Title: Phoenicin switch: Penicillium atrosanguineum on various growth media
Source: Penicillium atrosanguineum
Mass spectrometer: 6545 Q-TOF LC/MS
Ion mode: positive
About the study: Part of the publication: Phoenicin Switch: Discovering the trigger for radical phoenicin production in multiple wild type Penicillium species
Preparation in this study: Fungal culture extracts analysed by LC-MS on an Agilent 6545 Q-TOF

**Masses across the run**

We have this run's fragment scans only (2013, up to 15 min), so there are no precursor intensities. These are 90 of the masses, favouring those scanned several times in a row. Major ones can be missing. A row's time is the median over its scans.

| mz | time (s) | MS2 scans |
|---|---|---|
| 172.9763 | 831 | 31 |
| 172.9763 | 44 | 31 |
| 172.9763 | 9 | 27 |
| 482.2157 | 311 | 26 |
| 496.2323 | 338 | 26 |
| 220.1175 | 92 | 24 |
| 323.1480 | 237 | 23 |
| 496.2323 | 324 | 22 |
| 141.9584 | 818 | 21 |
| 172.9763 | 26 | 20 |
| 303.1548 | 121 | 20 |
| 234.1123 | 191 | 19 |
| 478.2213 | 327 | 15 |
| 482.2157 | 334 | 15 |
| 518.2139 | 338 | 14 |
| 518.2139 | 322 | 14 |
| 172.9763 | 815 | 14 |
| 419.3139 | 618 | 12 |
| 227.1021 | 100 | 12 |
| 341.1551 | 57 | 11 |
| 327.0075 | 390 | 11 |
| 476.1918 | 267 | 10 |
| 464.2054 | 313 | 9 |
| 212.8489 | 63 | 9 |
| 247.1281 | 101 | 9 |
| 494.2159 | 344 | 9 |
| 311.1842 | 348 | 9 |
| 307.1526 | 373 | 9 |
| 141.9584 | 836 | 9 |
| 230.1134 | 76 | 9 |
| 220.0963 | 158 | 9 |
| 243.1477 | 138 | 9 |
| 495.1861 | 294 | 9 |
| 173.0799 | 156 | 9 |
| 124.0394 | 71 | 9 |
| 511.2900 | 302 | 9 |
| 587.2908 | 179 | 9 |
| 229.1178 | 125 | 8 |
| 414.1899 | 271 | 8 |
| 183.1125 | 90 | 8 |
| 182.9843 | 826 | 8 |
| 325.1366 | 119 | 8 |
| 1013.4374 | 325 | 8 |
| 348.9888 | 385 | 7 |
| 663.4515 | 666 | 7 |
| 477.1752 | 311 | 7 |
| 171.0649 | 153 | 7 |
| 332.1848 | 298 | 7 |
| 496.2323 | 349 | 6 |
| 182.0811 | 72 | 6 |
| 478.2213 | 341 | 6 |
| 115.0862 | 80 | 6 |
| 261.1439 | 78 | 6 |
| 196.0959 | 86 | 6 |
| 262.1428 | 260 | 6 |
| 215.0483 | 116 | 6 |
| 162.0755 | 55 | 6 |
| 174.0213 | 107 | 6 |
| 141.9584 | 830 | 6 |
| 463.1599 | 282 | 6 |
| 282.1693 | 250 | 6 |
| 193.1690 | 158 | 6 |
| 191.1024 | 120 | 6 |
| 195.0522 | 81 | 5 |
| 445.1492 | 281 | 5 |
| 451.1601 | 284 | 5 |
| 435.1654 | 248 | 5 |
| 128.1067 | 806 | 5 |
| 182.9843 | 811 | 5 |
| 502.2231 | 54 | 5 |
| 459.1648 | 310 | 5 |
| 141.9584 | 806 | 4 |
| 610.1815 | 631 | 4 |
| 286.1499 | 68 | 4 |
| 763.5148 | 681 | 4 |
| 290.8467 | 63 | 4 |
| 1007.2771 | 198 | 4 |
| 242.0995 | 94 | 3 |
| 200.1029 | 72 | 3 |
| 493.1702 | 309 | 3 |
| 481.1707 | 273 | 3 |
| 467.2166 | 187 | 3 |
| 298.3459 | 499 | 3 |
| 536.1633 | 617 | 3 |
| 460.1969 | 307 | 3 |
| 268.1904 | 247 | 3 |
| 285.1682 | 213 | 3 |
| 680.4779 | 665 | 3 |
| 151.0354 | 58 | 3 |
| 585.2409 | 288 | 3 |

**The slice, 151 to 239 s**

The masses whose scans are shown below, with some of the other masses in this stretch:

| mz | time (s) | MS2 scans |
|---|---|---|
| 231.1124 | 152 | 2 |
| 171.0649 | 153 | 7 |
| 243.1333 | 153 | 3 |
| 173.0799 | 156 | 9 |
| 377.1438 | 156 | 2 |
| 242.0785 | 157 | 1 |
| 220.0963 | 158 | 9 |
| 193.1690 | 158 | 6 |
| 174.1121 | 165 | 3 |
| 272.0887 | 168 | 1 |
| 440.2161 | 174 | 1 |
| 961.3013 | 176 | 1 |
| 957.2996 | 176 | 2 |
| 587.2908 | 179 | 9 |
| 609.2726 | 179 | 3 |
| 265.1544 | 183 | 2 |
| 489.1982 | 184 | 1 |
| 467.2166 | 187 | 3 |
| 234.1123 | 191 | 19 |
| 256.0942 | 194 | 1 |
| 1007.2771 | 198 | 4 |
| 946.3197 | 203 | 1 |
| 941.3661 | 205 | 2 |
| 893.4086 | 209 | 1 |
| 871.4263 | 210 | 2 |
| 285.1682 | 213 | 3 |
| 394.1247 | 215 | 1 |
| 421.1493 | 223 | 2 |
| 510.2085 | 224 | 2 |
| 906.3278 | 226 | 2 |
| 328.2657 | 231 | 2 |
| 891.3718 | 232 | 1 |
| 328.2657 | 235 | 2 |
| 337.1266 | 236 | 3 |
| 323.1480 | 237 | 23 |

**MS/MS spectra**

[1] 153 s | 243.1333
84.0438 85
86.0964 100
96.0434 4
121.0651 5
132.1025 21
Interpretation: Composition C11H19N2O4+; not identified further. Confidence 1.00. Likely class: Carboxylic acids and derivatives.
Peak formulas, by exact mass:
m/z 84.0438 C4H6NO+
m/z 86.0964 C5H12N+
m/z 96.0434 C5H6NO+
m/z 121.0651 C8H9O+
m/z 132.1025 C6H14NO2+

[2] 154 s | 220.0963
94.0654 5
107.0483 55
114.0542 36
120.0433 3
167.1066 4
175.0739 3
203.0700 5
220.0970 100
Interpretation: Tentative composition C12H14NO3+. Confidence 0.74.
Peak formulas, by exact mass:
m/z 94.0654 C6H8N+
m/z 107.0483 C7H7O+
m/z 114.0542 C5H8NO2+
m/z 120.0433 C7H6NO+
m/z 203.0700 C12H11O3+ (NH3 lost)
m/z 220.0970 C12H14NO3+ precursor

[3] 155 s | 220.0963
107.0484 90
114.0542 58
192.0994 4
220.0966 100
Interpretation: Tentative composition C12H14NO3+. Confidence 0.74.
Peak formulas, by exact mass:
m/z 107.0484 C7H7O+
m/z 114.0542 C5H8NO2+
m/z 220.0966 C12H14NO3+ precursor

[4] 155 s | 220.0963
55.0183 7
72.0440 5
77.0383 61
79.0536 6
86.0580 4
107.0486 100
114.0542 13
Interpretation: Tentative composition C12H14NO3+. Confidence 0.74.
Peak formulas, by exact mass:
m/z 55.0183 C3H3O+
m/z 72.0440 C3H6NO+
m/z 77.0383 C6H5+
m/z 79.0536 C6H7+
m/z 107.0486 C7H7O+
m/z 114.0542 C5H8NO2+

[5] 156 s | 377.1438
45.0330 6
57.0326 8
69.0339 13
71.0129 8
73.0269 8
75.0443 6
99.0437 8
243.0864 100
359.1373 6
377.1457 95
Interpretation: Putatively Riboflavin (C17H20N4O6, [M+H]+): Cc1cc2nc3c(=O)[nH]c(=O)nc-3n(CC(O)C(O)C(O)CO)c2cc1C. (Organoheterocyclic compounds > Pteridines and derivatives).
Peak formulas, by exact mass:
m/z 57.0326 C3H5O+
m/z 69.0339 C4H5O+
m/z 71.0129 C3H3O2+
m/z 75.0443 C3H7O2+
m/z 99.0437 C5H7O2+
m/z 377.1457 C17H21N4O6+ precursor

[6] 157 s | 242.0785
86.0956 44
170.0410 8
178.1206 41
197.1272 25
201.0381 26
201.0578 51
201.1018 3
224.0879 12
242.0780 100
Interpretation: Tentative composition C12H13NNaO3+. This ion alone may not settle the call.

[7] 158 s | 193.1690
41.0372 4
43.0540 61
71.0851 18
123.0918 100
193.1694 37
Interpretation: Composition C12H21N2+; not identified further. Confidence 0.99.
Peak formulas, by exact mass:
m/z 43.0540 C3H7+
m/z 71.0851 C5H11+
m/z 123.0918 C7H11N2+ (C5H10 lost)
m/z 193.1694 C12H21N2+ precursor

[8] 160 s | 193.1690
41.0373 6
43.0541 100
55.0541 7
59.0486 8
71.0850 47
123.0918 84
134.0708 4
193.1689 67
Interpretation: Composition C12H21N2+; not identified further. Confidence 0.99.
Peak formulas, by exact mass:
m/z 43.0541 C3H7+
m/z 55.0541 C4H7+
m/z 71.0850 C5H11+
m/z 123.0918 C7H11N2+ (C5H10 lost)
m/z 193.1689 C12H21N2+ precursor

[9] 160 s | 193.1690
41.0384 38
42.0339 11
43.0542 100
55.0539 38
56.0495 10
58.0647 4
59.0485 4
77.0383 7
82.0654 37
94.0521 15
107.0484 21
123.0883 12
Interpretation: Tentative composition C12H21N2+. Confidence 0.88.
Peak formulas, by exact mass:
m/z 41.0384 C3H5+
m/z 42.0339 C2H4N+
m/z 43.0542 C3H7+
m/z 55.0539 C4H7+
m/z 56.0495 C3H6N+
m/z 58.0647 C3H8N+
m/z 77.0383 C6H5+
m/z 82.0654 C5H8N+
m/z 94.0521 C5H6N2+•

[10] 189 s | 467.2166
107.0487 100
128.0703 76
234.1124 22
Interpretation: Fragments with one fitting formula: 128.0703 C6H10NO2+, 107.0487 C7H7O+.

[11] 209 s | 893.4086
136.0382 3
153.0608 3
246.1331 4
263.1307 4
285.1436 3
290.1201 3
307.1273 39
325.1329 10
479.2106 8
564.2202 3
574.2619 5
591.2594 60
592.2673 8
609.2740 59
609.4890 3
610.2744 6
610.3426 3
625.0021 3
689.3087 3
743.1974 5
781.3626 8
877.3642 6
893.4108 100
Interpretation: Likely formula C39H62N6O16 ([M+Na]+, ion C39H62N6NaO16+). Confidence 0.90.
Ranked candidates for C39H62N6O16 [M+Na]+:
CC(=O)NC(CCCN(O)C(=O)C=C(C)CCOC(=O)C(CCCN(O)C(=O)C=C(C)CCOC(=O)C(CCCN(O)C(=O)C=C(C)CCO)NC(C)=O)NC(C)=O)C(=O)O (in silico) (0.22)
not listed (0.78)
Peak formulas, by exact mass:
m/z 136.0382 C7H6NO2+
m/z 246.1331 C11H20NO5+
m/z 290.1201 C10H21NNaO7+
m/z 893.4108 C39H62N6NaO16+ precursor

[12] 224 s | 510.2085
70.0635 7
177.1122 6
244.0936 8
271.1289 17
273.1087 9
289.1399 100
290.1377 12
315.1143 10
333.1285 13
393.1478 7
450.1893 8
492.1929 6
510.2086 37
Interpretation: Ranked ion formulas (unconfirmed): C26H33NNaO8+, score 0.31.

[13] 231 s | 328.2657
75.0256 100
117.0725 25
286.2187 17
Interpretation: Neutral losses: C3H6 to 286.2187. Ranked ion formulas (unconfirmed): C19H38NOS+, score 0.36.

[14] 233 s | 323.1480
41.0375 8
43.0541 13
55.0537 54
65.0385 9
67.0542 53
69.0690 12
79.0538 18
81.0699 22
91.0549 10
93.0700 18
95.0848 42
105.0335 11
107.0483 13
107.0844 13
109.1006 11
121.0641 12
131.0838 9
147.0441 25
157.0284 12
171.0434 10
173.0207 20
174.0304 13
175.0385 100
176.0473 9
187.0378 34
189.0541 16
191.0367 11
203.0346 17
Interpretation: Reads as metal adduct ion. Confidence 0.61.

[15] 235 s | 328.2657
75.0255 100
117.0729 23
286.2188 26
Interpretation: Neutral losses: C3H6 to 286.2188. Ranked ion formulas (unconfirmed): C19H38NOS+, score 0.53. The first would be C19H37NOS as [M+H]+. Assuming C19H38NOS+: peaks explained: 286.2188 C16H32NOS+, 117.0729 C6H13S+, 75.0255 C3H7S+.

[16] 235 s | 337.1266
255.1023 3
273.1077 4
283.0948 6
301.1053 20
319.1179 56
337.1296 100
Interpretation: Neutral losses: 2 H2O to 301.1053, 3 H2O to 283.0948. Ranked ion formulas (unconfirmed): C17H21O7+, score 0.96. The first would be C17H20O7 as [M+H]+. Assuming C17H21O7+: peaks explained: 319.1179 C17H19O6+, 301.1053 C17H17O5+, 283.0948 C17H15O4+.

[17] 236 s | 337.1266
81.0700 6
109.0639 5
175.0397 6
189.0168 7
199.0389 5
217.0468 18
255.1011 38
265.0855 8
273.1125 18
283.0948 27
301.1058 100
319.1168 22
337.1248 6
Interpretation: Likely formula C17H20O7 ([M+H]+, ion C17H21O7+). Confidence 0.85.
Peak formulas, by exact mass:
m/z 81.0700 C6H9+
m/z 109.0639 C7H9O+
m/z 255.1011 C16H15O3+
m/z 265.0855 C17H13O3+
m/z 283.0948 C17H15O4+ (3 H2O lost)
m/z 301.1058 C17H17O5+ (2 H2O lost)
m/z 319.1168 C17H19O6+ (H2O lost)
m/z 337.1248 C17H21O7+ precursor

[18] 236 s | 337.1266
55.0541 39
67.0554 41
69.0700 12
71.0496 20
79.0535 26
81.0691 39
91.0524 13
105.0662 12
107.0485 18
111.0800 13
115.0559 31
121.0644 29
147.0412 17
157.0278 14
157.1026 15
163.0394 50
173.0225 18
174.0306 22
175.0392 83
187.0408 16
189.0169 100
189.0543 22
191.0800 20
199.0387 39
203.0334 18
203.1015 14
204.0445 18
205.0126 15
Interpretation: Likely formula C17H20O7 ([M+H]+, ion C17H21O7+). Confidence 0.90.
Peak formulas, by exact mass:
m/z 55.0541 C4H7+
m/z 69.0700 C5H9+
m/z 71.0496 C4H7O+
m/z 79.0535 C6H7+
m/z 81.0691 C6H9+
m/z 107.0485 C7H7O+
m/z 111.0800 C7H11O+
m/z 121.0644 C8H9O+
m/z 163.0394 C9H7O3+
m/z 174.0306 C10H6O3+•
m/z 175.0392 C10H7O3+
m/z 189.0543 C11H9O3+
m/z 203.0334 C11H7O4+

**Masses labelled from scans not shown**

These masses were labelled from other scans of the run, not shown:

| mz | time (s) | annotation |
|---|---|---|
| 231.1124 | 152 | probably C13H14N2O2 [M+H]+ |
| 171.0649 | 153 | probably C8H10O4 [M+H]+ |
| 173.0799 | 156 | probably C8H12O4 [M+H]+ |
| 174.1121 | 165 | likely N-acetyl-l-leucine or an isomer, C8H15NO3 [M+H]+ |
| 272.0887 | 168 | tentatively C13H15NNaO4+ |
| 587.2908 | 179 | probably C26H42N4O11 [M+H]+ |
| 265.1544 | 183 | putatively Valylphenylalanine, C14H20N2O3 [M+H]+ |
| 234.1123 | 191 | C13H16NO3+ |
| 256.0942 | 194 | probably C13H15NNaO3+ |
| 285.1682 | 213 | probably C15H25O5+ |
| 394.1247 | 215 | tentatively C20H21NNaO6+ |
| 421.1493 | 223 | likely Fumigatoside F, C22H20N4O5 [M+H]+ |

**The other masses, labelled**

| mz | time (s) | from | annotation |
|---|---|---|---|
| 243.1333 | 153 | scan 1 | C11H19N2O4+ |
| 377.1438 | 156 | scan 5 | putatively Riboflavin, C17H20N4O6 [M+H]+ |
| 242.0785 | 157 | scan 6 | tentatively C12H13NNaO3+ |
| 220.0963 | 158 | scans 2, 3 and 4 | tentatively C12H14NO3+ |
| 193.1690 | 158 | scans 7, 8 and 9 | C12H21N2+ |
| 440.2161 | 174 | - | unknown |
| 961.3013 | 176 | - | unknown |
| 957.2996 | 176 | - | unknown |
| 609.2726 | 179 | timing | probably [M+Na]+ of the molecule that gives 587.2908 (C26H42N4O11) |
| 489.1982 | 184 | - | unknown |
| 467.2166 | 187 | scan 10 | unknown |
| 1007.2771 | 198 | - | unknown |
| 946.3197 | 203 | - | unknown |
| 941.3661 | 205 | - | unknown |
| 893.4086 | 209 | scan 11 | probably C39H62N6O16 [M+Na]+ |
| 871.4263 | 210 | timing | probably [M+H]+ of the molecule that gives 893.4086 (C39H62N6O16) |
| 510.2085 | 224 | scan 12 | unknown |
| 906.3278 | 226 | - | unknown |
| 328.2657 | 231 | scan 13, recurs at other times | unknown (perhaps background, or a peak's tail) |
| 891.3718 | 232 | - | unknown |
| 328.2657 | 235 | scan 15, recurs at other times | unknown (perhaps background, or a peak's tail) |
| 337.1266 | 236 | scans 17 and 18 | probably C17H20O7 [M+H]+ |
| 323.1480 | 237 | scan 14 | probably a metal adduct ion |

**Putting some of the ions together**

- At 179 s, 2 masses probably come from one molecule, C26H42N4O11: 587.2908 [M+H]+ and 609.2726 [M+Na]+.
- At 209 s, 2 masses probably come from one molecule, C39H62N6O16: 893.4086 [M+Na]+ and 871.4263 [M+H]+.